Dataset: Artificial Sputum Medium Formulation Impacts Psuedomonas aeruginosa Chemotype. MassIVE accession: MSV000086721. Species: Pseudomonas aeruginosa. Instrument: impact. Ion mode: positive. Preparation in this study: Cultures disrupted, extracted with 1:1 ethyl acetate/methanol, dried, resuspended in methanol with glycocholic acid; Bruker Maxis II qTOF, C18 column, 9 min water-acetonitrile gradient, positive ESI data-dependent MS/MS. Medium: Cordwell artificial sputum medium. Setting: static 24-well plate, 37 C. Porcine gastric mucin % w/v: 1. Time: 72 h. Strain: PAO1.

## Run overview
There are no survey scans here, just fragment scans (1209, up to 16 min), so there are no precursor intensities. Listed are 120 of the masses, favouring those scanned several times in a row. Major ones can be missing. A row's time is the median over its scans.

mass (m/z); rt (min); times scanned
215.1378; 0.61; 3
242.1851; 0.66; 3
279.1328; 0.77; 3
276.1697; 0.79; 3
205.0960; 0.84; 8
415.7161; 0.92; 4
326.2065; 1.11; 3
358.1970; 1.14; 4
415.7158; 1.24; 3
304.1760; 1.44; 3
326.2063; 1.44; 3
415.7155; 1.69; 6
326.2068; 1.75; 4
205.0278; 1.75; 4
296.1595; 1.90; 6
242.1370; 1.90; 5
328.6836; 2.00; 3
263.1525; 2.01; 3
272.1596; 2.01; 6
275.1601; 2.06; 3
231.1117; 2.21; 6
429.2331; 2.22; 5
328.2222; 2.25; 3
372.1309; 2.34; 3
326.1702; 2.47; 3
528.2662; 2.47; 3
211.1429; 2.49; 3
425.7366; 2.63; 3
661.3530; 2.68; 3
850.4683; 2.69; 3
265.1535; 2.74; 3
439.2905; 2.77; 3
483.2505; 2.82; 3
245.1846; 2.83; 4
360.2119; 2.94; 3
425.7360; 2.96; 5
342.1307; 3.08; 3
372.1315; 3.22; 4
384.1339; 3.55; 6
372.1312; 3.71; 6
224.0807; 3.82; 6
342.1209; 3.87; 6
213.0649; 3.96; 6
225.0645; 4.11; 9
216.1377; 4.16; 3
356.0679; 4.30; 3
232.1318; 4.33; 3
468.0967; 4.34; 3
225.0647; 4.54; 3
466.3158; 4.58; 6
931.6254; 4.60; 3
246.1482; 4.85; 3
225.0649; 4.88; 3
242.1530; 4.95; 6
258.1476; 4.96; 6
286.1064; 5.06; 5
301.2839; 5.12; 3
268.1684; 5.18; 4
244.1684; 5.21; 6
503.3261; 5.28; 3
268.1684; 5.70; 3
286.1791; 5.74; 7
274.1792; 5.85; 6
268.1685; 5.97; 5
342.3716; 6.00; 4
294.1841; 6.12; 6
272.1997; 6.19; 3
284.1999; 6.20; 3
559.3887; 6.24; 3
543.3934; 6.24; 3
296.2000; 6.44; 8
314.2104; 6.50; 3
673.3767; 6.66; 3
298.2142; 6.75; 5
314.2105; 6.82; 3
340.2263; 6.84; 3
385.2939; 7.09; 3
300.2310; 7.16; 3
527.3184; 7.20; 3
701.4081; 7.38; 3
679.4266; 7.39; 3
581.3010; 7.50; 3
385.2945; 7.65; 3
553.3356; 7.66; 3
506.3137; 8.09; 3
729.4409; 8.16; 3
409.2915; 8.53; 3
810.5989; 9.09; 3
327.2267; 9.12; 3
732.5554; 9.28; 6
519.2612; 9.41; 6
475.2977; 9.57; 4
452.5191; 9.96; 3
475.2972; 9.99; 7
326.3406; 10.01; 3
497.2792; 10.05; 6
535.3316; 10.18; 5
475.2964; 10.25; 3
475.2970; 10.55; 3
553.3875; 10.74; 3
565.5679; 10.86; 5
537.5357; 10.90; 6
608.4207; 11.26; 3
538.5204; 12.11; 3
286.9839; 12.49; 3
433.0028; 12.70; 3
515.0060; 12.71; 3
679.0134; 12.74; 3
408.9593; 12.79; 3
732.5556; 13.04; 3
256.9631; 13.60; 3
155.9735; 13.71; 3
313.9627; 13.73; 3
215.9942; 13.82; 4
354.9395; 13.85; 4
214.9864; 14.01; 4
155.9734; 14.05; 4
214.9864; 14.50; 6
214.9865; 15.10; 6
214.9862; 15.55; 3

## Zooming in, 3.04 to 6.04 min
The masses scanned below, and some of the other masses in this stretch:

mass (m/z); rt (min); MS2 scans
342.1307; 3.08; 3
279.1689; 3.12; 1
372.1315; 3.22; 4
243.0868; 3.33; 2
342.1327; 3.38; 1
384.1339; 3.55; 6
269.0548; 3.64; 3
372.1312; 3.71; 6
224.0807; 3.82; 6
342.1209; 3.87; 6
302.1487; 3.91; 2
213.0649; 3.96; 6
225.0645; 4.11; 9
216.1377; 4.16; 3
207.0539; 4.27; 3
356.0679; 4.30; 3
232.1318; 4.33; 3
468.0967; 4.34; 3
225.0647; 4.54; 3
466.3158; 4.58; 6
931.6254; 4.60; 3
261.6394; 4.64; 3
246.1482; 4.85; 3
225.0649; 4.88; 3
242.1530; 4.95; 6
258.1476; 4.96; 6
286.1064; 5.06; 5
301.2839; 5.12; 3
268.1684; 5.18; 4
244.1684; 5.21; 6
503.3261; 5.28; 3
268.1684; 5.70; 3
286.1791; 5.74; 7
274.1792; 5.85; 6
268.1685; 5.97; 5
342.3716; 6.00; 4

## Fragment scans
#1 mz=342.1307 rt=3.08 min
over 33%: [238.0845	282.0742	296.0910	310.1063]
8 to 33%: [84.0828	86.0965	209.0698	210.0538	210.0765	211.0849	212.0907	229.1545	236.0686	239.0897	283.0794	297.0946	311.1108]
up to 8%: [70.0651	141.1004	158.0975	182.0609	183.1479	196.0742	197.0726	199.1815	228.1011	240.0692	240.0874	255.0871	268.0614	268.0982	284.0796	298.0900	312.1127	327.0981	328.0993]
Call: Ion formula C19H20NO5+; adduct and structure open.
Peak assignments: m/z 310.1063 C18H16NO4+ (loss of CH4O); m/z 296.0910 C17H14NO4+ (loss of C2H6O); m/z 282.0742 C16H12NO4+ (loss of C3H8O); m/z 238.0845 C15H12NO2+; m/z 236.0686 C15H10NO2+; m/z 210.0765 C10H12NO4+; m/z 210.0538 C13H8NO2+; m/z 196.0742 C13H10NO+; m/z 86.0965 C5H12N+; m/z 70.0651 C4H8N+

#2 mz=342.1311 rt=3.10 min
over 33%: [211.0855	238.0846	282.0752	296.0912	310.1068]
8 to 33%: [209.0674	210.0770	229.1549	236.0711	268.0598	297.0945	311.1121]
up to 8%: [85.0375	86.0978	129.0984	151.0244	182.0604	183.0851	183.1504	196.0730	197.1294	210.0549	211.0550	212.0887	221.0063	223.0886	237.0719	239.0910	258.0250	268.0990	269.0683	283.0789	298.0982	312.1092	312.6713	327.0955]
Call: Ion formula C19H20NO5+; adduct and structure open.
Peak assignments: m/z 310.1068 C18H16NO4+ (loss of CH4O); m/z 296.0912 C17H14NO4+ (loss of C2H6O); m/z 282.0752 C16H12NO4+ (loss of C3H8O); m/z 268.0598 C15H10NO4+ (loss of C4H10O); m/z 238.0846 C15H12NO2+; m/z 236.0711 C15H10NO2+; m/z 209.0674 C10H11NO4+•; m/z 182.0604 C12H8NO+

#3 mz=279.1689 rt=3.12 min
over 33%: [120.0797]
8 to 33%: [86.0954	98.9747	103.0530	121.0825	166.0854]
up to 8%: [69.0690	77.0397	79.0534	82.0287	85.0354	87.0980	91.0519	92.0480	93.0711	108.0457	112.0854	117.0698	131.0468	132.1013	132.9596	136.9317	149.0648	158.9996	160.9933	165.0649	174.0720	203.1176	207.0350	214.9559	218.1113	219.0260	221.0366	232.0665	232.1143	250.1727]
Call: C15H23N2O3+; most likely C15H22N2O3 as [M+H]+. No structure assigned.
Peak assignments: m/z 166.0854 C9H12NO2+; m/z 120.0797 C8H10N+; m/z 103.0530 C8H7+; m/z 92.0480 C6H6N+; m/z 86.0954 C5H12N+

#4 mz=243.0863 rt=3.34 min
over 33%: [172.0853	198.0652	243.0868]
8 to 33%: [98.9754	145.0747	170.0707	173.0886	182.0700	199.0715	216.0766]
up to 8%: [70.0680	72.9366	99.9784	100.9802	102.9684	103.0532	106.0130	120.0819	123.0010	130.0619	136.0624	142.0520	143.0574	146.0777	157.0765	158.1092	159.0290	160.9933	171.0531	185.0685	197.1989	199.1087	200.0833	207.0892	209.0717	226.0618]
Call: Formula C12H10N4O2, ion [M+H]+. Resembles lumichrome (Cc1cc2nc3[nH]c(=O)[nH]c(=O)c3nc2cc1C) but not peak for peak; possibly an isomer.
Peak assignments: m/z 243.0868 C12H11N4O2+ (precursor); m/z 226.0618 C12H8N3O2+ (loss of NH3); m/z 216.0766 C11H10N3O2+ (loss of HCN); m/z 198.0652 C11H8N3O+ (loss of CH3NO); m/z 182.0700 C11H8N3+ (loss of CH3NO2); m/z 172.0853 C10H10N3+ (loss of C2HNO2); m/z 170.0707 C10H8N3+ (loss of C2H3NO2); m/z 145.0747 C9H9N2+ (loss of C3H2N2O2); m/z 103.0532 C8H7+

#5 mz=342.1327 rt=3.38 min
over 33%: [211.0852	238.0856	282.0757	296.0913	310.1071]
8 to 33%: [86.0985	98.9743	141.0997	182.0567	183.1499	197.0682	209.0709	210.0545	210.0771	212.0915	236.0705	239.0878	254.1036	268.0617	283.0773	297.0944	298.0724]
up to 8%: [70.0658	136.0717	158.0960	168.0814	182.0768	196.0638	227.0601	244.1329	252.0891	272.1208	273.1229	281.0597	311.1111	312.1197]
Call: Ion formula C19H20NO5+; adduct and structure open.
Peak assignments: m/z 312.1197 C18H18NO4+ (loss of CH2O); m/z 310.1071 C18H16NO4+ (loss of CH4O); m/z 296.0913 C17H14NO4+ (loss of C2H6O); m/z 282.0757 C16H12NO4+ (loss of C3H8O); m/z 244.1329 C15H18NO2+ (loss of C4H2O3); m/z 238.0856 C15H12NO2+; m/z 236.0705 C15H10NO2+; m/z 210.0545 C13H8NO2+; m/z 182.0567 C9H10O4+•; m/z 158.0960 C11H12N+; m/z 70.0658 C4H8N+

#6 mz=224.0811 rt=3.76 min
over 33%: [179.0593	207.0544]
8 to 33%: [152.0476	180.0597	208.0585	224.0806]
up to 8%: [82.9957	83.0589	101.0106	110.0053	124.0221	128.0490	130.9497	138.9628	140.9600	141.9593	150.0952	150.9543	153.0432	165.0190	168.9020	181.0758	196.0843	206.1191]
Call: Best structure, with high confidence: phenazine-1-carboxamide, NC(=O)c1cccc2nc3ccccc3nc12 (C13H9N3O, [M+H]+).
Peak assignments: m/z 224.0806 C13H10N3O+ (precursor); m/z 207.0544 C13H7N2O+ (loss of NH3); m/z 181.0758 C12H9N2+ (loss of HNCO); m/z 179.0593 C12H7N2+ (loss of CH3NO); m/z 152.0476 C11H6N+ (loss of C2H4N2O)
Structure candidates for C13H9N3O [M+H]+, most likely first: phenazine-1-carboxamide, NC(=O)c1cccc2nc3ccccc3nc12, p=92%; other, p=8%

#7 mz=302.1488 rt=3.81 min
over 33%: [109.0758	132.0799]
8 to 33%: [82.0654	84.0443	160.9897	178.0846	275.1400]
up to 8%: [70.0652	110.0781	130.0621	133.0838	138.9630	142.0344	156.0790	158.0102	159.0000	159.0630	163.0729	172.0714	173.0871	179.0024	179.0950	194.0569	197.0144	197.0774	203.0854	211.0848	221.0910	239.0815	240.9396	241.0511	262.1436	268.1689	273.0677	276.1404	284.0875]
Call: C16H20N3O3+; most likely C16H19N3O3 as [M+H]+. No structure assigned.
Peak assignments: m/z 178.0846 C10H12NO2+; m/z 172.0714 C6H10N3O3+; m/z 132.0799 C9H10N+; m/z 109.0758 C6H9N2+; m/z 84.0443 C4H6NO+; m/z 82.0654 C5H8N+; m/z 70.0652 C4H8N+
Structure candidates for C16H19N3O3 [M+H]+, most likely first: N#CCN1CCCC1C(=O)NC(Cc1ccccc1)C(=O)O (in silico), p=22%; other, p=78%

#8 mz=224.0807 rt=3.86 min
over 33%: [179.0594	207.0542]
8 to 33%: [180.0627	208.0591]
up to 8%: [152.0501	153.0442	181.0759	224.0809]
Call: phenazine-1-carboxamide, C13H9N3O, [M+H]+, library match (level 2). SMILES NC(=O)c1cccc2nc3ccccc3nc12.
Peak assignments: m/z 224.0809 C13H10N3O+ (precursor); m/z 207.0542 C13H7N2O+ (loss of NH3); m/z 179.0594 C12H7N2+ (loss of CH3NO)

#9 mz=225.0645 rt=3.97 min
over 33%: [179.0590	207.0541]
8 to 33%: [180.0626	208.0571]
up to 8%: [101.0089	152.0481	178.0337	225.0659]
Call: phenazine-1-carboxylic acid, C13H8N2O2, [M+H]+, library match (level 2). SMILES O=C(O)c1cccc2nc3ccccc3nc12.
Peak assignments: m/z 225.0659 C13H9N2O2+ (precursor); m/z 207.0541 C13H7N2O+ (loss of H2O); m/z 179.0590 C12H7N2+ (loss of CH2O2); m/z 152.0481 C11H6N+ (loss of C2H3NO2)

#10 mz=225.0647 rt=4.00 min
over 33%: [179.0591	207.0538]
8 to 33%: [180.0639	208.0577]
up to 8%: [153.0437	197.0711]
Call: [M+H]+, C13H8N2O2, O=C(O)c1cccc2nc3ccccc3nc12, phenazine-1-carboxylic acid [level 2].
Peak assignments: m/z 207.0538 C13H7N2O+ (loss of H2O); m/z 197.0711 C12H9N2O+ (loss of CO); m/z 179.0591 C12H7N2+ (loss of CH2O2)

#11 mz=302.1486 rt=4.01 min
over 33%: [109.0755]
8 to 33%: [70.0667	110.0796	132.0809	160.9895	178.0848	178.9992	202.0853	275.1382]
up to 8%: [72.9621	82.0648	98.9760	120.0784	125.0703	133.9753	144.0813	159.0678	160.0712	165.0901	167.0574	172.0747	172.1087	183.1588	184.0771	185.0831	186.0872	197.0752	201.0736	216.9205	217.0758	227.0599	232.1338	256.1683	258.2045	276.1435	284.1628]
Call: C16H20N3O3+; most likely C16H19N3O3 as [M+H]+. No structure assigned. Likely class: Carboxylic acids and derivatives.
Peak assignments: m/z 275.1382 C15H19N2O3+ (loss of HCN); m/z 202.0853 C12H12NO2+; m/z 178.0848 C10H12NO2+; m/z 172.0747 C11H10NO+; m/z 132.0809 C9H10N+; m/z 109.0755 C6H9N2+; m/z 82.0648 C5H8N+
Structure candidates for C16H19N3O3 [M+H]+, most likely first: N#CCN1CCCC1C(=O)NC(Cc1ccccc1)C(=O)O (in silico), p=22%; other, p=78%

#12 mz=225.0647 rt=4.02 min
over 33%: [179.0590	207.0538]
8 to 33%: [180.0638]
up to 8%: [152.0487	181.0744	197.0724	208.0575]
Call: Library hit: phenazine-1-carboxylic acid; C13H8N2O2; [M+H]+; O=C(O)c1cccc2nc3ccccc3nc12. Stereochemistry is not determined.
Peak assignments: m/z 207.0538 C13H7N2O+ (loss of H2O); m/z 179.0590 C12H7N2+ (loss of CH2O2); m/z 152.0487 C11H6N+ (loss of C2H3NO2)

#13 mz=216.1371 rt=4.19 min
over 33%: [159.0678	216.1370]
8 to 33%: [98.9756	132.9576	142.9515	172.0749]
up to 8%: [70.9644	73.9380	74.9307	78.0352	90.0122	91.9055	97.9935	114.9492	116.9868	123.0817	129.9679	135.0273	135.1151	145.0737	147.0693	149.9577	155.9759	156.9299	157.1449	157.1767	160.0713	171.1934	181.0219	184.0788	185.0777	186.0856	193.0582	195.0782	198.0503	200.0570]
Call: C14H18NO+; most likely C14H17NO as [M+H]+. No structure assigned. Likely class: Quinolines and derivatives.
Peak assignments: m/z 216.1370 C14H18NO+ (precursor); m/z 172.0749 C11H10NO+ (loss of C3H8); m/z 159.0678 C10H9NO+•
Structure candidates for C14H17NO [M+H]+, most likely first: Pseudane V, CCCCCc1cc(=O)c2ccccc2[nH]1, p=23%; 2-isopentylquinoline-4-one, CC(C)CCc1cc(=O)c2ccccc2[nH]1, p=4%; other, p=73%

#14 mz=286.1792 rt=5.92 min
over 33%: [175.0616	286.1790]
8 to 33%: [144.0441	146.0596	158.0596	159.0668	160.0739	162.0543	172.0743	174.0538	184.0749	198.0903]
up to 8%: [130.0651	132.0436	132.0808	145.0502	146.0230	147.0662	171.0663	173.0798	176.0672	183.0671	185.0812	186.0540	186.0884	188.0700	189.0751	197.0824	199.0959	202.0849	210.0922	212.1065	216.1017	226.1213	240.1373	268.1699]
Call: Level 2: C18H23NO2 | [M+H]+ | CCCCCC=CCc1c(C)c(O)c2ccccc2[n+]1[O-].
Peak assignments: m/z 286.1790 C18H24NO2+ (precursor); m/z 268.1699 C18H22NO+ (loss of H2O); m/z 240.1373 C16H18NO+ (loss of C2H6O); m/z 226.1213 C15H16NO+ (loss of C3H8O); m/z 216.1017 C13H14NO2+ (piece *C=CCc1c(C)c(O)c2ccccc2[n+]1[O-]); m/z 212.1065 C14H14NO+ (loss of C4H10O); m/z 202.0849 C12H12NO2+ (loss of C6H12); m/z 198.0903 C13H12NO+ (loss of C5H12O); m/z 188.0700 C11H10NO2+ (piece *Cc1c(C)c(O)c2ccccc2[n+]1[O-]); m/z 186.0540 C11H8NO2+; m/z 185.0812 C12H11NO+•; m/z 184.0749 C12H10NO+; m/z 183.0671 C12H9NO+•; m/z 175.0616 C10H9NO2+•; m/z 174.0538 C10H8NO2+ (piece *c1c(C)c(O)c2ccccc2[n+]1[O-]); m/z 172.0743 C11H10NO+; m/z 162.0543 C9H8NO2+; m/z 160.0739 C10H10NO+; m/z 159.0668 C10H9NO+•; m/z 158.0596 C10H8NO+; m/z 146.0596 C9H8NO+; m/z 144.0441 C9H6NO+; m/z 132.0808 C9H10N+; m/z 132.0436 C8H6NO+; m/z 130.0651 C9H8N+

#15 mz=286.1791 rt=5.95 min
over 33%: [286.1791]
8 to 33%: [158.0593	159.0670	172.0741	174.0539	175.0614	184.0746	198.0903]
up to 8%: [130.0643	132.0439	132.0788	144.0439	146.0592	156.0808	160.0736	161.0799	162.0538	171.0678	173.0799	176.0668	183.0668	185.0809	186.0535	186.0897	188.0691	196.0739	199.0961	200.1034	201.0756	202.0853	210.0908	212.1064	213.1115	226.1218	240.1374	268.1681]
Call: C18H23NO2, [M+H]+, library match (level 2). SMILES c1(C)c(O)c2ccccc2[n+]([O-])c1CC=CCCCCC.
Peak assignments: m/z 286.1791 C18H24NO2+ (precursor); m/z 268.1681 C18H22NO+ (loss of H2O); m/z 240.1374 C16H18NO+ (loss of C2H6O); m/z 226.1218 C15H16NO+ (loss of C3H8O); m/z 212.1064 C14H14NO+ (loss of C4H10O); m/z 202.0853 C12H12NO2+ (loss of C6H12); m/z 198.0903 C13H12NO+ (loss of C5H12O); m/z 188.0691 C11H10NO2+ (piece *Cc1c(C)c(O)c2ccccc2[n+]1[O-]); m/z 186.0897 C12H12NO+; m/z 186.0535 C11H8NO2+; m/z 183.0668 C12H9NO+•; m/z 175.0614 C10H9NO2+•; m/z 174.0539 C10H8NO2+ (piece *c1c(C)c(O)c2ccccc2[n+]1[O-]); m/z 172.0741 C11H10NO+; m/z 162.0538 C9H8NO2+; m/z 159.0670 C10H9NO+•; m/z 158.0593 C10H8NO+; m/z 156.0808 C11H10N+; m/z 146.0592 C9H8NO+; m/z 144.0439 C9H6NO+; m/z 132.0439 C8H6NO+; m/z 130.0643 C9H8N+

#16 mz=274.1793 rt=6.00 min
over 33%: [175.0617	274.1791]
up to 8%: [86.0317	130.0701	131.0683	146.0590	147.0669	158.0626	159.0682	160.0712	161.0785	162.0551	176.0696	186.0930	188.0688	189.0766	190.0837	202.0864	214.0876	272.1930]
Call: C17H24NO2+; most likely C17H23NO2 as [M+H]+. No structure assigned.
Peak assignments: m/z 274.1791 C17H24NO2+ (precursor); m/z 202.0864 C12H12NO2+ (loss of C5H12); m/z 188.0688 C11H10NO2+ (loss of C6H14); m/z 176.0696 C10H10NO2+ (loss of C7H14); m/z 175.0617 C10H9NO2+•; m/z 162.0551 C9H8NO2+; m/z 146.0590 C9H8NO+
Structure candidates for C17H23NO2 [M+H]+, most likely first: 3-hydroxy-2-octyl-1H-quinolin-4-one, CCCCCCCCc1nc2ccccc2c(O)c1O (in silico), p=10%; CCCCCCCc1[nH]c2ccccc2c(=O)c1OC (in silico), p=3%; other, p=87%

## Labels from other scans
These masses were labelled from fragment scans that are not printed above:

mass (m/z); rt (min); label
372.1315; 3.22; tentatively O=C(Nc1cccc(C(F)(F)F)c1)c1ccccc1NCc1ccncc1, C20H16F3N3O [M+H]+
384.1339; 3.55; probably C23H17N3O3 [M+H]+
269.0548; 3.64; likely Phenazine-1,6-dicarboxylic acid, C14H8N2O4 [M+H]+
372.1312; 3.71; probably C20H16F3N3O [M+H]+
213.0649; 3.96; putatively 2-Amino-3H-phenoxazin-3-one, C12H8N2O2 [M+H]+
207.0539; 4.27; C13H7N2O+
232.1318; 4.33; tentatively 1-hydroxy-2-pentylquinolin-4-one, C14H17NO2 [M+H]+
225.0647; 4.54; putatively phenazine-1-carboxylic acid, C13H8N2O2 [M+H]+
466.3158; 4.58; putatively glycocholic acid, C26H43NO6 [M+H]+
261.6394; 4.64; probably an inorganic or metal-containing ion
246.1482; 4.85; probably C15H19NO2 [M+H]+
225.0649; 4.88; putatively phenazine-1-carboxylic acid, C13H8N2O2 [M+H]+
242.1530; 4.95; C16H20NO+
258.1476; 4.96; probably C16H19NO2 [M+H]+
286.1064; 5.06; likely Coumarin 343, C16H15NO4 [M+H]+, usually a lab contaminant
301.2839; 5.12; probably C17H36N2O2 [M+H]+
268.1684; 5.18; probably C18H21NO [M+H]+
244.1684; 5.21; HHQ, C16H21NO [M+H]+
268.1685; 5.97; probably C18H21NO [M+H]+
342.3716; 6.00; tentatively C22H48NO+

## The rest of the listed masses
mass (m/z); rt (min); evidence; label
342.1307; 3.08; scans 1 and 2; C19H20NO5+
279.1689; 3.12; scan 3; probably C15H22N2O3 [M+H]+
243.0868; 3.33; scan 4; tentatively lumichrome or an isomer, C12H10N4O2 [M+H]+
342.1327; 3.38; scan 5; C19H20NO5+
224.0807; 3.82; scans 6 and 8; phenazine-1-carboxamide, C13H9N3O [M+H]+
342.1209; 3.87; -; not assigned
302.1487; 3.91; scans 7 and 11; probably C16H19N3O3 [M+H]+
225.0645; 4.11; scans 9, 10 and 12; putatively phenazine-1-carboxylic acid, C13H8N2O2 [M+H]+
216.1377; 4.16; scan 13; probably C14H17NO [M+H]+
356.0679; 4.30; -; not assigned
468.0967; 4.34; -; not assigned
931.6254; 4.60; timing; probably [2M+H]+ of the molecule that gives 466.3158 (putatively glycocholic acid)
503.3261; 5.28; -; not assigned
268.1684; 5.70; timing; probably [M+H-H2O]+ of the molecule that gives 286.1791 (putatively CCCCCC=CCc1c(C)c(O)c2ccccc2[n+]1[O-])
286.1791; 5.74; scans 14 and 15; putatively CCCCCC=CCc1c(C)c(O)c2ccccc2[n+]1[O-], C18H23NO2 [M+H]+
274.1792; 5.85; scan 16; probably C17H23NO2 [M+H]+

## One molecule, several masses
- At 4.58 min, 2 masses probably come from one molecule, putatively glycocholic acid (C26H43NO6): 466.3158 [M+H]+ and 931.6254 [2M+H]+.
- At 5.74 min, 2 masses probably come from one molecule, putatively CCCCCC=CCc1c(C)c(O)c2ccccc2[n+]1[O-] (C18H23NO2): 286.1791 [M+H]+ and 268.1684 [M+H-H2O]+.